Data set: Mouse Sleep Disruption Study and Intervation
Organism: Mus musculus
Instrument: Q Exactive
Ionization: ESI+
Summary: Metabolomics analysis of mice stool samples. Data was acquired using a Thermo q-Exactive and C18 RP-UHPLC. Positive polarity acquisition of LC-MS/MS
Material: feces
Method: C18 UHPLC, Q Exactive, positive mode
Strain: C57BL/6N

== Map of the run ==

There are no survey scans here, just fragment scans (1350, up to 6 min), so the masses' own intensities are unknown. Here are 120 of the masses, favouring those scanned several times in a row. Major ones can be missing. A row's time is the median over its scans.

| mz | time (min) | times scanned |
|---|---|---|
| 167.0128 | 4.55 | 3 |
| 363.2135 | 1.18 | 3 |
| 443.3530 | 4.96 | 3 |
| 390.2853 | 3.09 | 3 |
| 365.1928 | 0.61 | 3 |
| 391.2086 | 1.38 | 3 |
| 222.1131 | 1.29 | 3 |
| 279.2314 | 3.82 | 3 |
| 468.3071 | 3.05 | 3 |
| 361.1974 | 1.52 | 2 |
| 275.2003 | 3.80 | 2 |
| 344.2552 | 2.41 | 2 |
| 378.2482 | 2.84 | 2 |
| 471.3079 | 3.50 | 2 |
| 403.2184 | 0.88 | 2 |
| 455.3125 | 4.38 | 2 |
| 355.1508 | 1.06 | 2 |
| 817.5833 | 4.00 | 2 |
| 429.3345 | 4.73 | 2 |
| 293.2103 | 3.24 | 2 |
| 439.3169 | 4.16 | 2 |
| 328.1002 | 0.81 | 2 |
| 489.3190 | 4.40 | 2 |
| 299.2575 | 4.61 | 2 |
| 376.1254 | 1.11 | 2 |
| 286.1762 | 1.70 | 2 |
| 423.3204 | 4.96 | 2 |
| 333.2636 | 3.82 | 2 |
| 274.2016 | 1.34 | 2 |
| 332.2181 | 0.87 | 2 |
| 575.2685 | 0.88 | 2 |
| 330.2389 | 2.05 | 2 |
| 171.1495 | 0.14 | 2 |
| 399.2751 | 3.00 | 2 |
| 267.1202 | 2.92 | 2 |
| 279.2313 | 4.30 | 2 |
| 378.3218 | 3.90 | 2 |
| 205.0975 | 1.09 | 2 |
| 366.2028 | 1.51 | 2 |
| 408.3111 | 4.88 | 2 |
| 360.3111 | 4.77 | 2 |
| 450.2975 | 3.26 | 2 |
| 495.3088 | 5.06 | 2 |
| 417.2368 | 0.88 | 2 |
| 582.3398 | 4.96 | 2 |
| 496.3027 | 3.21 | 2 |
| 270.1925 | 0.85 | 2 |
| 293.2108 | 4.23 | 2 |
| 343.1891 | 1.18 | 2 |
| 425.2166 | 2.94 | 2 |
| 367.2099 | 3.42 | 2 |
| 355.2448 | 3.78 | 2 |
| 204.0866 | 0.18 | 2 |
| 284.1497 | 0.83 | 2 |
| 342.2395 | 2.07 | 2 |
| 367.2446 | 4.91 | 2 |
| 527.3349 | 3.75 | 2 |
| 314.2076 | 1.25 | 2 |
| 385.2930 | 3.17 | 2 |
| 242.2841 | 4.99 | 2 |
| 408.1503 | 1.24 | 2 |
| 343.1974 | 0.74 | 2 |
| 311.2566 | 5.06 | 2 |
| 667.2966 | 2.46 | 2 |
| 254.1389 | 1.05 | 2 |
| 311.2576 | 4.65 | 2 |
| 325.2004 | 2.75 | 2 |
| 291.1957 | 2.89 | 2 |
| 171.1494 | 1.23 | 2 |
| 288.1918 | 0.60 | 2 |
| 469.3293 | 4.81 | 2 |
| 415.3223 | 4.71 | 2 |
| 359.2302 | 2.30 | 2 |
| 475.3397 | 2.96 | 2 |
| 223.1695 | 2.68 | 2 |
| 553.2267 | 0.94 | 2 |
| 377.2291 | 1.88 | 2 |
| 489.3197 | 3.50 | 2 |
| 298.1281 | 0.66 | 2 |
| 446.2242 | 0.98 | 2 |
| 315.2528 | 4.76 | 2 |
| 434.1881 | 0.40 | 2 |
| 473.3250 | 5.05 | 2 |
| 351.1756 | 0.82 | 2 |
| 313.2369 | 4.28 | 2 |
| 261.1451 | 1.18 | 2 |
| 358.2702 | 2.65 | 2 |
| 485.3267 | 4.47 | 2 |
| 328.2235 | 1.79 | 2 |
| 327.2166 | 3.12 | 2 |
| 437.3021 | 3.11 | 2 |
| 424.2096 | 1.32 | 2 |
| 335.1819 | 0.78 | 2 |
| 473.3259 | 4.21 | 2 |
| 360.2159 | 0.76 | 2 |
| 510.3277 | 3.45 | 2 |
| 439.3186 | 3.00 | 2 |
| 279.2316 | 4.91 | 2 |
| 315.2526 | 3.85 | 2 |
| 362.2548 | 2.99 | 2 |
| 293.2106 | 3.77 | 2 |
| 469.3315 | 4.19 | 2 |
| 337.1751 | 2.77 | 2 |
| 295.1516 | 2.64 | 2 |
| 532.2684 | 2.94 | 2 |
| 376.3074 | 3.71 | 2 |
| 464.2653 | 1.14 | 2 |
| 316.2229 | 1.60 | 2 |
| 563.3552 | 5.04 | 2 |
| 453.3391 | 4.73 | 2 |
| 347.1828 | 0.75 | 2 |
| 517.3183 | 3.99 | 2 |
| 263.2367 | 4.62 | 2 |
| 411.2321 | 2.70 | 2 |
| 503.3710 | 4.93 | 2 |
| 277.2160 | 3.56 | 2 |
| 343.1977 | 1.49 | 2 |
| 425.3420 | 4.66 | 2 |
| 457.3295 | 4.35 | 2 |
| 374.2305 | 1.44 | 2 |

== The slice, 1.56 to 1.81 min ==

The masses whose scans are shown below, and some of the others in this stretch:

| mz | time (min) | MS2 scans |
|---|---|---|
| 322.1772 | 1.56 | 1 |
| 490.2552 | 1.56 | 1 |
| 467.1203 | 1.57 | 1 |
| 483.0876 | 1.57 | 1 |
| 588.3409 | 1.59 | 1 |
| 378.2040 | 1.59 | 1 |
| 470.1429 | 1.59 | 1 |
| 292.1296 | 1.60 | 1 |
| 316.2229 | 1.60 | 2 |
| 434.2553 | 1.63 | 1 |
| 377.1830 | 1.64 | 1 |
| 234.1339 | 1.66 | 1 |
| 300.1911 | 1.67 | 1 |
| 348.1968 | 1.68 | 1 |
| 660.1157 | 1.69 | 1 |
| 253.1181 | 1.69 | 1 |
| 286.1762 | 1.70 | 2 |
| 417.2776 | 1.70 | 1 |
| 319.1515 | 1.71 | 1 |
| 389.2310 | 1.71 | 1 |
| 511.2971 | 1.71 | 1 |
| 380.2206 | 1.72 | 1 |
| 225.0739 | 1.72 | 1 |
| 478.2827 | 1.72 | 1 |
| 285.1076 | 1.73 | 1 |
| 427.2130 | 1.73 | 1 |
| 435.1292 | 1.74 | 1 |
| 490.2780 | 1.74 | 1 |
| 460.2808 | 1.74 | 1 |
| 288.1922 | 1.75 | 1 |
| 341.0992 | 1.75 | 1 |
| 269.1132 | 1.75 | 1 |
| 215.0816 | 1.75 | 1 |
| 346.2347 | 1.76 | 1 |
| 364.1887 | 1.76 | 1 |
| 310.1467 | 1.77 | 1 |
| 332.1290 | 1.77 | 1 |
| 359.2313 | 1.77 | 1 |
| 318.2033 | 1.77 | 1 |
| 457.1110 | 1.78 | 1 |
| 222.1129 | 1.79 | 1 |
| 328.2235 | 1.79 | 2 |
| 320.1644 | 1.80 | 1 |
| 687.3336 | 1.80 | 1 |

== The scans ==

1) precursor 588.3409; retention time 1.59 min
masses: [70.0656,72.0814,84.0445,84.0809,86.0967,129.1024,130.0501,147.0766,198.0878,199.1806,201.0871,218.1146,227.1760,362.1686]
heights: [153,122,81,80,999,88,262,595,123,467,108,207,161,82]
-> Likely formula C25H45N7O9 ([M+H]+, ion C25H46N7O9+). Class: Polypeptides.
Peaks:
70.0656 C4H8N+
72.0814 C4H10N+
84.0445 C4H6NO+
84.0809 C5H10N+
86.0967 C5H12N+
129.1024 C6H13N2O+
130.0501 C5H8NO3+
147.0766 C5H11N2O3+
198.0878 C8H12N3O3+
199.1806 C11H23N2O+
227.1760 C12H23N2O2+
362.1686 C13H24N5O7+

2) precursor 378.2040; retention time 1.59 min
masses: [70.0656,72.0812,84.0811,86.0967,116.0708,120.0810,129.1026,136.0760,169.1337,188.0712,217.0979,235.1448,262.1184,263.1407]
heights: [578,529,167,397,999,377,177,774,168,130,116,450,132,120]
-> Likely formula C19H27N3O5 ([M+H]+, ion C19H28N3O5+). This scan alone may not settle the call.
Peaks:
70.0656 C4H8N+
72.0812 C4H10N+
84.0811 C5H10N+
86.0967 C5H12N+
116.0708 C5H10NO2+
120.0810 C8H10N+
129.1026 C6H13N2O+
136.0760 C8H10NO+
169.1337 C9H17N2O+
188.0712 C11H10NO2+
217.0979 C12H13N2O2+
235.1448 C13H19N2O2+
262.1184 C13H16N3O3+
263.1407 C14H19N2O3+
Candidates for C19H27N3O5 [M+H]+, with the chance of each:
Val-Tyr-Pro, CC(C)C(N)C(=O)NC(Cc1ccc(O)cc1)C(=O)N1CCCC1C(=O)O (0.20)
Tyr-Val-Pro, CC(C)C(NC(=O)C(N)Cc1ccc(O)cc1)C(=O)N1CCCC1C(=O)O (0.14)
other (0.66)

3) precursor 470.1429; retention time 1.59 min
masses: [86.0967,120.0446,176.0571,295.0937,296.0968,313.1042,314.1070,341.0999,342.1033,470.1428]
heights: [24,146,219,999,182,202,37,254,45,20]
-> Likely formula C20H19N7O7 ([M+H]+, ion C20H20N7O7+).
Peaks:
120.0446 C7H6NO+
176.0571 C7H6N5O+
341.0999 C15H13N6O4+
470.1428 C20H20N7O7+ precursor
Candidates for C20H19N7O7 [M+H]+, with the chance of each:
N=c1nc(O)c2nc(CN(C=O)c3ccc(C(=O)NC(CCC(=O)O)C(=O)O)cc3)cnc2[nH]1 (0.45)
other (0.55)

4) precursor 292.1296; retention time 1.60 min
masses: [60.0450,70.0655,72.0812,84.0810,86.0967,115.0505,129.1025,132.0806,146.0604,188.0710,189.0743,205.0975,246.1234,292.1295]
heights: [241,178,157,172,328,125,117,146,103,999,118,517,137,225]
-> Likely NC(CO)C(=O)NC(Cc1c[nH]c2ccccc12)C(=O)O or a close isomer (C14H17N3O4, [M+H]+). Class: Carboxylic acids and derivatives.
Peaks:
60.0450 C2H6NO+
70.0655 C4H8N+
72.0812 C4H10N+
84.0810 C5H10N+
86.0967 C5H12N+
115.0505 C4H7N2O2+
129.1025 C6H13N2O+
132.0806 C9H10N+
146.0604 C9H8NO+
188.0710 C11H10NO2+
205.0975 C11H13N2O2+ (C3H5NO2 lost)
246.1234 C13H16N3O2+ (CH2O2 lost)
292.1295 C14H18N3O4+ precursor

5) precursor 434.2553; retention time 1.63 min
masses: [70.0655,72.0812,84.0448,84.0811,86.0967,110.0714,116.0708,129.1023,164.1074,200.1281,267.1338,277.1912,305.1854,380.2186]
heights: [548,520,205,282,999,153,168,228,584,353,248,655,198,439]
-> Low-mass fragments fit 116.0708 C5H10NO2+, 86.0967 C5H12N+, 84.0811 C5H10N+, 84.0448 C4H6NO+, 72.0812 C4H10N+, 70.0655 C4H8N+. No formula scored well. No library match.

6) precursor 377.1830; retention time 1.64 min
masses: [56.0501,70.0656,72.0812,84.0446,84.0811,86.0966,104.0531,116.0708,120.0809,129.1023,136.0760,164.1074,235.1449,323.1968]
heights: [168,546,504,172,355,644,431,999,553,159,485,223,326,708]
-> Ion formula probably C15H29N4O5S+. This scan alone may not settle the call.
Peaks:
56.0501 C3H6N+
70.0656 C4H8N+
72.0812 C4H10N+
84.0446 C4H6NO+
84.0811 C5H10N+
86.0966 C5H12N+
104.0531 C4H10NS+
116.0708 C5H10NO2+
120.0809 C8H10N+
129.1023 C6H13N2O+
136.0760 C8H10NO+
164.1074 C10H14NO+
235.1449 C13H19N2O2+

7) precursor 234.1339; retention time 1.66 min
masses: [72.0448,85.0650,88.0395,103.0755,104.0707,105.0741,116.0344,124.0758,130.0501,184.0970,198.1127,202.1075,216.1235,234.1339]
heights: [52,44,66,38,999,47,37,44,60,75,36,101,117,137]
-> [M+H]+ of C10H19NO5; best candidate, uncertain: Methyl pantothenate, COC(=O)CCNC(=O)C(O)C(C)(C)CO. Class: Carboxylic acids and derivatives.
Peaks:
72.0448 C3H6NO+
85.0650 C5H9O+
88.0395 C3H6NO2+
104.0707 C4H10NO2+
124.0758 C7H10NO+
130.0501 C5H8NO3+
184.0970 C9H14NO3+
202.1075 C9H16NO4+ (CH4O lost)
216.1235 C10H18NO4+ (H2O lost)
234.1339 C10H20NO5+ precursor
Candidates for C10H19NO5 [M+H]+, with the chance of each:
Methyl pantothenate, COC(=O)CCNC(=O)C(O)C(C)(C)CO (0.65)
other (0.35)

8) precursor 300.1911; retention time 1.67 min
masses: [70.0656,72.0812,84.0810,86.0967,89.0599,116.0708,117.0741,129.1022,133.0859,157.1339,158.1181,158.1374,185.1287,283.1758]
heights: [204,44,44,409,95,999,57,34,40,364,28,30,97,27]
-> Likely formula C14H25N3O4 ([M+H]+, ion C14H26N3O4+).
Peaks:
70.0656 C4H8N+
72.0812 C4H10N+
84.0810 C5H10N+
86.0967 C5H12N+
116.0708 C5H10NO2+
157.1339 C8H17N2O+
185.1287 C9H17N2O2+
Candidates for C14H25N3O4 [M+H]+, with the chance of each:
Ala-Ile-Pro, CCC(C)C(NC(=O)C(C)N)C(=O)N1CCCC1C(=O)O (0.50)
Ala-Leu-Pro, CC(C)CC(NC(=O)C(C)N)C(=O)N1CCCC1C(=O)O (0.04)
Leu-Ala-Pro, CC(C)CC(N)C(=O)NC(C)C(=O)N1CCCC1C(=O)O (0.03)
other (0.43)

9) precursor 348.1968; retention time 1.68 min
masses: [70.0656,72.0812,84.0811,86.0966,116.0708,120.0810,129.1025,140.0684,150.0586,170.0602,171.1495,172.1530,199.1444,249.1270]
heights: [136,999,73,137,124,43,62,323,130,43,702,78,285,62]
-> Tentatively Val-Val-Met, CSCCC(NC(=O)C(NC(=O)C(N)C(C)C)C(C)C)C(=O)O or a related isomer (C15H29N3O4S, [M+H]+).
Peaks:
70.0656 C4H8N+
72.0812 C4H10N+
84.0811 C5H10N+
86.0966 C5H12N+
116.0708 C5H10NO2+
120.0810 C8H10N+
129.1025 C6H13N2O+
150.0586 C5H12NO2S+
171.1495 C9H19N2O+
199.1444 C10H19N2O2+
249.1270 C10H21N2O3S+ (C5H9NO lost)

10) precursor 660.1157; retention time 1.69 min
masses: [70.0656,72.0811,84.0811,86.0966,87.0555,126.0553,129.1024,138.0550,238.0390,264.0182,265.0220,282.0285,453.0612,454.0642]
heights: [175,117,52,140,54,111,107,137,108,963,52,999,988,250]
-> Low-mass fragments fit 87.0555 C3H7N2O+, 86.0966 C5H12N+, 84.0811 C5H10N+, 72.0811 C4H10N+, 70.0656 C4H8N+. No formula scored well. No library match.

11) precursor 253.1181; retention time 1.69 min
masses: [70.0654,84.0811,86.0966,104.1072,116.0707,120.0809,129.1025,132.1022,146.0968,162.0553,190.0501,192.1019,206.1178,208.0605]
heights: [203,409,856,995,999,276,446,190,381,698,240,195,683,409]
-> Ion formula C12H17N2O4+; adduct and structure open.
Peaks:
70.0654 C4H8N+
84.0811 C5H10N+
86.0966 C5H12N+
116.0707 C5H10NO2+
120.0809 C8H10N+
129.1025 C6H13N2O+
132.1022 C6H14NO2+
146.0968 C10H12N+
162.0553 C9H8NO2+ (C3H9NO2 lost)
190.0501 C10H8NO3+
192.1019 C11H14NO2+ (CH3NO2 lost)
208.0605 C10H10NO4+ (C2H7N lost)

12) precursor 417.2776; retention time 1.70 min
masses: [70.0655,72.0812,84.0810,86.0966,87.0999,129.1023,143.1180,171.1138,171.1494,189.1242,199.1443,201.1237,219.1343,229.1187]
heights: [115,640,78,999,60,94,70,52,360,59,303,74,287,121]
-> Low-mass fragments fit 86.0966 C5H12N+, 84.0810 C5H10N+, 72.0812 C4H10N+, 70.0655 C4H8N+. Ranked ion formulas (unconfirmed): C21H41N2O4S+ 0.18. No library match.

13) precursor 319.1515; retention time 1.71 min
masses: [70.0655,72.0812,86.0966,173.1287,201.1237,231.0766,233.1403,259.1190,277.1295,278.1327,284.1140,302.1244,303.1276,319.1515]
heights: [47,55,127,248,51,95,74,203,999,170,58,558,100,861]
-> Ion formula probably C14H19N6O3+. This scan alone may not settle the call.
Peaks:
70.0655 C4H8N+
72.0812 C4H10N+
86.0966 C5H12N+
231.0766 C12H11N2O3+ (C2H8N4 lost)
233.1403 C12H17N4O+ (C2H2N2O2 lost)
259.1190 C13H15N4O2+ (CH4N2O lost)
277.1295 C13H17N4O3+ (CH2N2 lost)
284.1140 C14H14N5O2+ (H2O + NH3 lost)
302.1244 C14H16N5O3+ (NH3 lost)
319.1515 C14H19N6O3+ precursor

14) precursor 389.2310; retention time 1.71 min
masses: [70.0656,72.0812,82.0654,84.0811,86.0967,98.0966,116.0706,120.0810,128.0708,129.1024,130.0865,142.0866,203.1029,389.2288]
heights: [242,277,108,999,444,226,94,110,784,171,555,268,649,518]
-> Likely formula C18H32N2O7 ([M+H]+, ion C18H33N2O7+).
Peaks:
70.0656 C4H8N+
72.0812 C4H10N+
82.0654 C5H8N+
84.0811 C5H10N+
86.0967 C5H12N+
98.0966 C6H12N+
116.0706 C5H10NO2+
120.0810 C8H10N+
128.0708 C6H10NO2+
129.1024 C6H13N2O+
130.0865 C6H12NO2+
142.0866 C7H12NO2+
203.1029 C8H15N2O4+
389.2288 C18H33N2O7+ precursor

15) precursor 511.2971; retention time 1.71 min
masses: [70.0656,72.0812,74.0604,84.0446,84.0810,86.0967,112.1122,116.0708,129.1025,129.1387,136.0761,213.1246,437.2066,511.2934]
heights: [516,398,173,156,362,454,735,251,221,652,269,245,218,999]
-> Low-mass fragments fit 129.1387 C7H17N2+, 116.0708 C5H10NO2+, 112.1122 C7H14N+, 86.0967 C5H12N+, 84.0810 C5H10N+, 84.0446 C4H6NO+, 74.0604 C3H8NO+, 72.0812 C4H10N+, 70.0656 C4H8N+. No formula scored well. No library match.

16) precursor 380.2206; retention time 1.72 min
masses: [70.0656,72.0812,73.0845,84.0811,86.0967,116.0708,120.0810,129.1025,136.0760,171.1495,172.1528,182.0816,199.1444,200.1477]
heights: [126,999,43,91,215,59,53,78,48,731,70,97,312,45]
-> Likely Val-Val-Tyr, CC(C)C(N)C(=O)NC(C(=O)NC(Cc1ccc(O)cc1)C(=O)O)C(C)C or a close isomer (C19H29N3O5, [M+H]+).
Peaks:
70.0656 C4H8N+
72.0812 C4H10N+
84.0811 C5H10N+
86.0967 C5H12N+
116.0708 C5H10NO2+
120.0810 C8H10N+
129.1025 C6H13N2O+
136.0760 C8H10NO+
171.1495 C9H19N2O+
182.0816 C9H12NO3+
199.1444 C10H19N2O2+

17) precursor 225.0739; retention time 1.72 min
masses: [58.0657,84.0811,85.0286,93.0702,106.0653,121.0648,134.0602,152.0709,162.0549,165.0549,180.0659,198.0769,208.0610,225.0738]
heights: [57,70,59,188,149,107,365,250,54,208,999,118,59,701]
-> Ion formula probably C9H14NaO5+. This ion alone may not settle the call. Some main peaks are unassigned, so the spectrum may be mixed.

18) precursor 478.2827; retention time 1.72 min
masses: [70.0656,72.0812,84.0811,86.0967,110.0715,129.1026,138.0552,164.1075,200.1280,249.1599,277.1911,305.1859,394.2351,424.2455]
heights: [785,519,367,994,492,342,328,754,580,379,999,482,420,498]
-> Low-mass fragments fit 86.0967 C5H12N+, 84.0811 C5H10N+, 72.0812 C4H10N+, 70.0656 C4H8N+. No formula scored well. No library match.

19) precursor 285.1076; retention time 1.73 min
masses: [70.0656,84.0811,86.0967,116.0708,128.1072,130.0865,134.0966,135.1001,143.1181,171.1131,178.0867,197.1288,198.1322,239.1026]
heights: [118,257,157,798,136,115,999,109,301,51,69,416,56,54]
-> Ranked ion formulas (unconfirmed): C12H17N2O6+ 0.89. The first would be C12H16N2O6 as [M+H]+. Assuming C12H17N2O6+: fragment formulas: 239.1026 C11H15N2O4+, 197.1288 C10H17N2O2+, 178.0867 C10H12NO2+, 171.1131 C8H15N2O2+, 134.0966 C9H12N+, 130.0865 C6H12NO2+, 128.1072 C7H14NO+, 116.0708 C5H10NO2+, 86.0967 C5H12N+, 84.0811 C5H10N+, 70.0656 C4H8N+. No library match.

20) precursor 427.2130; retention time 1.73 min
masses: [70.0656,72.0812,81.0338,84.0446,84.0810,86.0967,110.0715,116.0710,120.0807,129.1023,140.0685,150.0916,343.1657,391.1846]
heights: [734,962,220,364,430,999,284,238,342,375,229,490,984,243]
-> Low-mass fragments fit 120.0807 C8H10N+, 116.0710 C5H10NO2+, 86.0967 C5H12N+, 84.0810 C5H10N+, 84.0446 C4H6NO+, 72.0812 C4H10N+, 70.0656 C4H8N+. No formula scored well. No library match.

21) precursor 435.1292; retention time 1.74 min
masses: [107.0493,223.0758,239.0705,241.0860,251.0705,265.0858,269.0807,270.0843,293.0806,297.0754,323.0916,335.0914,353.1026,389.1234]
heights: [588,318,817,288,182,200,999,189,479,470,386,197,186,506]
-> Losses from the precursor: CH2O2 to 389.1234. Ranked ion formulas (unconfirmed): C22H19N4O6+ 0.39. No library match.

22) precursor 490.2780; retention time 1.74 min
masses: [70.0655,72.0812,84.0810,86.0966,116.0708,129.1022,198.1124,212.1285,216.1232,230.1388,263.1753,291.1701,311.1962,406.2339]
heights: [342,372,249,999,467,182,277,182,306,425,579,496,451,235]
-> Likely formula C22H39N3O9 ([M+H]+, ion C22H40N3O9+). This scan alone may not settle the call.
Peaks:
70.0655 C4H8N+
72.0812 C4H10N+
84.0810 C5H10N+
86.0966 C5H12N+
116.0708 C5H10NO2+
129.1022 C6H13N2O+
198.1124 C10H16NO3+
212.1285 C11H18NO3+
216.1232 C10H18NO4+
230.1388 C11H20NO4+
263.1753 C15H23N2O2+
311.1962 C16H27N2O4+
406.2339 C21H32N3O5+

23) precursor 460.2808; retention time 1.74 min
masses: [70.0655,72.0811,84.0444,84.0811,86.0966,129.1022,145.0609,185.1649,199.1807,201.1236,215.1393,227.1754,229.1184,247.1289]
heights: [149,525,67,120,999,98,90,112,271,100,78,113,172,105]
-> Low-mass fragments fit 86.0966 C5H12N+, 84.0811 C5H10N+, 84.0444 C4H6NO+, 72.0811 C4H10N+, 70.0655 C4H8N+. Ranked ion formulas (unconfirmed): C25H38N3O5+ 0.18. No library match.

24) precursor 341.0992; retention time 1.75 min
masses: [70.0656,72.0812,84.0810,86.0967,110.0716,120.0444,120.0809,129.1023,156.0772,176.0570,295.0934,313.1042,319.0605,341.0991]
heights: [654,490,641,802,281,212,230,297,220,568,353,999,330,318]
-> Likely formula C15H12N6O4 ([M+H]+, ion C15H13N6O4+).

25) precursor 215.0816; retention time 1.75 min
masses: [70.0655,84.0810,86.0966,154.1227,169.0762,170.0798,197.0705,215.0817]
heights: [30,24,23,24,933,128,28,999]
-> Likely formula C12H10N2O2 ([M+H]+, ion C12H11N2O2+).
Peaks:
169.0762 C11H9N2+ (CH2O2 lost)
215.0817 C12H11N2O2+ precursor
Candidates for C12H10N2O2 [M+H]+, with the chance of each:
4,9-dihydro-3H-pyrido[3,4-b]indole-3-carboxylic acid, O=C(O)C1Cc2c([nH]c3ccccc23)C=N1 (0.48)
other (0.52)

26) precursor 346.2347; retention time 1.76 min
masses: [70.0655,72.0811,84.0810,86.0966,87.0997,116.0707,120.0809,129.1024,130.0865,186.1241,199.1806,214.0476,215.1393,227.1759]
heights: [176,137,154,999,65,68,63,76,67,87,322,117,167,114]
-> Tentatively Leu-Leu-Thr, CC(C)CC(N)C(=O)NC(CC(C)C)C(=O)NC(C(=O)O)C(C)O or a related isomer (C16H31N3O5, [M+H]+).
Peaks:
70.0655 C4H8N+
72.0811 C4H10N+
84.0810 C5H10N+
86.0966 C5H12N+
116.0707 C5H10NO2+
120.0809 C8H10N+
129.1024 C6H13N2O+
130.0865 C6H12NO2+
186.1241 C8H16N3O2+
199.1806 C11H23N2O+
215.1393 C10H19N2O3+
227.1759 C12H23N2O2+

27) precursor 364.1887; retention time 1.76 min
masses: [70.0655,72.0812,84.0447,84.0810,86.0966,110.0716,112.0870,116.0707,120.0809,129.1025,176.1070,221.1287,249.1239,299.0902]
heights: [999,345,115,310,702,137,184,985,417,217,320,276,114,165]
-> Ion formula probably C18H26N3O5+.
Peaks:
70.0655 C4H8N+
72.0812 C4H10N+
84.0447 C4H6NO+
84.0810 C5H10N+
86.0966 C5H12N+
110.0716 C5H8N3+
112.0870 C5H10N3+
116.0707 C5H10NO2+
120.0809 C8H10N+
129.1025 C6H13N2O+
176.1070 C11H14NO+
221.1287 C12H17N2O2+
249.1239 C13H17N2O3+

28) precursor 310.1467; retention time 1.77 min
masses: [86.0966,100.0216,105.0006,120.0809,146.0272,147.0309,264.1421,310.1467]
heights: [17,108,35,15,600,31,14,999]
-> Level 4: C16H23NO3S | [M+H]+.
Peaks:
100.0216 C4H6NS+
105.0006 C3H5O2S+
146.0272 C5H8NO2S+
310.1467 C16H24NO3S+ precursor

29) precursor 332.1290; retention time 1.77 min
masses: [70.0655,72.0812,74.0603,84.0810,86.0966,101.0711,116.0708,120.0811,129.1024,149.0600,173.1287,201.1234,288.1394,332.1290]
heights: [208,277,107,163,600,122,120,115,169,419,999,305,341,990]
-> Comes out with scan 28, and together they fit one molecule, C16H23NO3S, as [M+H]+ there and [M+Na]+ here. Going by this scan only: Losses from the precursor: CO2 to 288.1394. Low-mass fragments fit 120.0811 C8H10N+, 116.0708 C5H10NO2+, 101.0711 C4H9N2O+, 86.0966 C5H12N+, 84.0810 C5H10N+, 74.0603 C3H8NO+, 72.0812 C4H10N+, 70.0655 C4H8N+. No formula scored well. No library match.

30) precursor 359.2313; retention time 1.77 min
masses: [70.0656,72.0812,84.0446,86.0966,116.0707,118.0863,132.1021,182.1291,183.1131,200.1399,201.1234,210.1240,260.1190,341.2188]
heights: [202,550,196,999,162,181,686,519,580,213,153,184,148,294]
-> Tentatively Gln-Val-Leu, CC(C)CC(NC(=O)C(NC(=O)C(N)CCC(N)=O)C(C)C)C(=O)O or a related isomer (C16H30N4O5, [M+H]+).
Peaks:
70.0656 C4H8N+
72.0812 C4H10N+
84.0446 C4H6NO+
86.0966 C5H12N+
116.0707 C5H10NO2+
118.0863 C5H12NO2+
132.1021 C6H14NO2+
182.1291 C9H16N3O+
183.1131 C9H15N2O2+
200.1399 C9H18N3O2+
201.1234 C9H17N2O3+
210.1240 C10H16N3O2+
341.2188 C16H29N4O4+ (H2O lost)
Candidates for C16H30N4O5 [M+H]+, with the chance of each:
Gln-Val-Leu, CC(C)CC(NC(=O)C(NC(=O)C(N)CCC(N)=O)C(C)C)C(=O)O (0.33)
Gln-Val-Ile, CCC(C)C(NC(=O)C(NC(=O)C(N)CCC(N)=O)C(C)C)C(=O)O (0.12)
other (0.55)

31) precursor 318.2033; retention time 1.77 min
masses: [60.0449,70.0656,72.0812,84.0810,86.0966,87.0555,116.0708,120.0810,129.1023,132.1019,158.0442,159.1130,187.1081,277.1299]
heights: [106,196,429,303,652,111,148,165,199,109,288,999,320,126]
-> Likely formula C14H27N3O5 ([M+H]+, ion C14H28N3O5+). This scan alone may not settle the call.
Peaks:
60.0449 C2H6NO+
70.0656 C4H8N+
72.0812 C4H10N+
84.0810 C5H10N+
86.0966 C5H12N+
87.0555 C3H7N2O+
116.0708 C5H10NO2+
120.0810 C8H10N+
129.1023 C6H13N2O+
132.1019 C6H14NO2+
158.0442 C6H8NO4+
159.1130 C7H15N2O2+
187.1081 C8H15N2O3+

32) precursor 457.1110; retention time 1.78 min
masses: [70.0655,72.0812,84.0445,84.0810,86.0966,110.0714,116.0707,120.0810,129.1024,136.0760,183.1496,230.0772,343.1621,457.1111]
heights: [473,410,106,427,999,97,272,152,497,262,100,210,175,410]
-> Low-mass fragments fit 120.0810 C8H10N+, 116.0707 C5H10NO2+, 86.0966 C5H12N+, 84.0810 C5H10N+, 84.0445 C4H6NO+, 72.0812 C4H10N+, 70.0655 C4H8N+. No formula scored well. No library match.

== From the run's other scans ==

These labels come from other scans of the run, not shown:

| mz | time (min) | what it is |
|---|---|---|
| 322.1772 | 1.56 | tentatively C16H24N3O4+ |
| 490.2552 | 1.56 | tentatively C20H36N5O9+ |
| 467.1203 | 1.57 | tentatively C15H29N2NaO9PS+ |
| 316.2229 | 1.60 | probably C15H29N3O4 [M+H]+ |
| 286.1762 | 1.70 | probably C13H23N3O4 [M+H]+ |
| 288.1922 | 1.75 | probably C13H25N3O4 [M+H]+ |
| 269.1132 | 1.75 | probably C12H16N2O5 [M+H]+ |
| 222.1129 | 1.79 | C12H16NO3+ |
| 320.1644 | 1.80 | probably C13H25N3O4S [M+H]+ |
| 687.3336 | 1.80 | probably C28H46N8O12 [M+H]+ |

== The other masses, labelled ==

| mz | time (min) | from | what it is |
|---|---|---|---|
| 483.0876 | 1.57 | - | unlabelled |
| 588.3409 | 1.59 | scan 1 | probably C25H45N7O9 [M+H]+ |
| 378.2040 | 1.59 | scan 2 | probably C19H27N3O5 [M+H]+ |
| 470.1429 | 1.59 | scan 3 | probably C20H19N7O7 [M+H]+ |
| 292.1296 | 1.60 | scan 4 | likely NC(CO)C(=O)NC(Cc1c[nH]c2ccccc12)C(=O)O or an isomer, C14H17N3O4 [M+H]+ |
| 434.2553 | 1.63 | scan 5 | unlabelled |
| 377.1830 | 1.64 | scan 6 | tentatively C15H29N4O5S+ |
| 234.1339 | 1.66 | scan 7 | tentatively Methyl pantothenate, C10H19NO5 [M+H]+ |
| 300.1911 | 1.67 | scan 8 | probably C14H25N3O4 [M+H]+ |
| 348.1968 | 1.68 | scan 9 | tentatively Val-Val-Met or an isomer, C15H29N3O4S [M+H]+ |
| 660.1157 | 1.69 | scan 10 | unlabelled |
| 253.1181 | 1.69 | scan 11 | C12H17N2O4+ |
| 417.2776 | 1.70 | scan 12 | unlabelled |
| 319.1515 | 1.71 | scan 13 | tentatively C14H19N6O3+ |
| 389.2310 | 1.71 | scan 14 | probably C18H32N2O7 [M+H]+ |
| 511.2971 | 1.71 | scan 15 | unlabelled |
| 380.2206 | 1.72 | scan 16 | likely Val-Val-Tyr or an isomer, C19H29N3O5 [M+H]+ |
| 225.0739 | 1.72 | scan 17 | tentatively C9H14NaO5+ (the spectrum may be mixed) |
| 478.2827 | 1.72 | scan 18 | unlabelled |
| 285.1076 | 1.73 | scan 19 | unlabelled |
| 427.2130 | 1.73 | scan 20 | unlabelled |
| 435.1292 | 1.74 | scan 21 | unlabelled |
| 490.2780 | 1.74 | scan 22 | probably C22H39N3O9 [M+H]+ |
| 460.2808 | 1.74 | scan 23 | unlabelled |
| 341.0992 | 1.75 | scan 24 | probably C15H12N6O4 [M+H]+ |
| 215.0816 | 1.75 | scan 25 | probably C12H10N2O2 [M+H]+ |
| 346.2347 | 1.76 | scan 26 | tentatively Leu-Leu-Thr or an isomer, C16H31N3O5 [M+H]+ |
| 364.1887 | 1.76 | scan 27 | tentatively C18H26N3O5+ |
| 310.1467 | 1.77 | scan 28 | probably C16H23NO3S [M+H]+ |
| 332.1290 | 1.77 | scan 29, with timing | probably [M+Na]+ of the molecule that gives 310.1467 (C16H23NO3S) |
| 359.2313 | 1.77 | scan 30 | tentatively Gln-Val-Leu or an isomer, C16H30N4O5 [M+H]+ |
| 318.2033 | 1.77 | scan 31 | probably C14H27N3O5 [M+H]+ |
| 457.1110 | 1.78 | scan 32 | unlabelled |
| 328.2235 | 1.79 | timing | probably [M+H-H2O]+ of the molecule that gives 346.2347 (tentatively Leu-Leu-Thr or an isomer) |

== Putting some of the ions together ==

- At 1.76 min, 2 masses probably come from one molecule, tentatively Leu-Leu-Thr or an isomer (C16H31N3O5): 346.2347 [M+H]+ and 328.2235 [M+H-H2O]+.
- At 1.77 min, 2 masses probably come from one molecule, C16H23NO3S: 310.1467 [M+H]+ and 332.1290 [M+Na]+.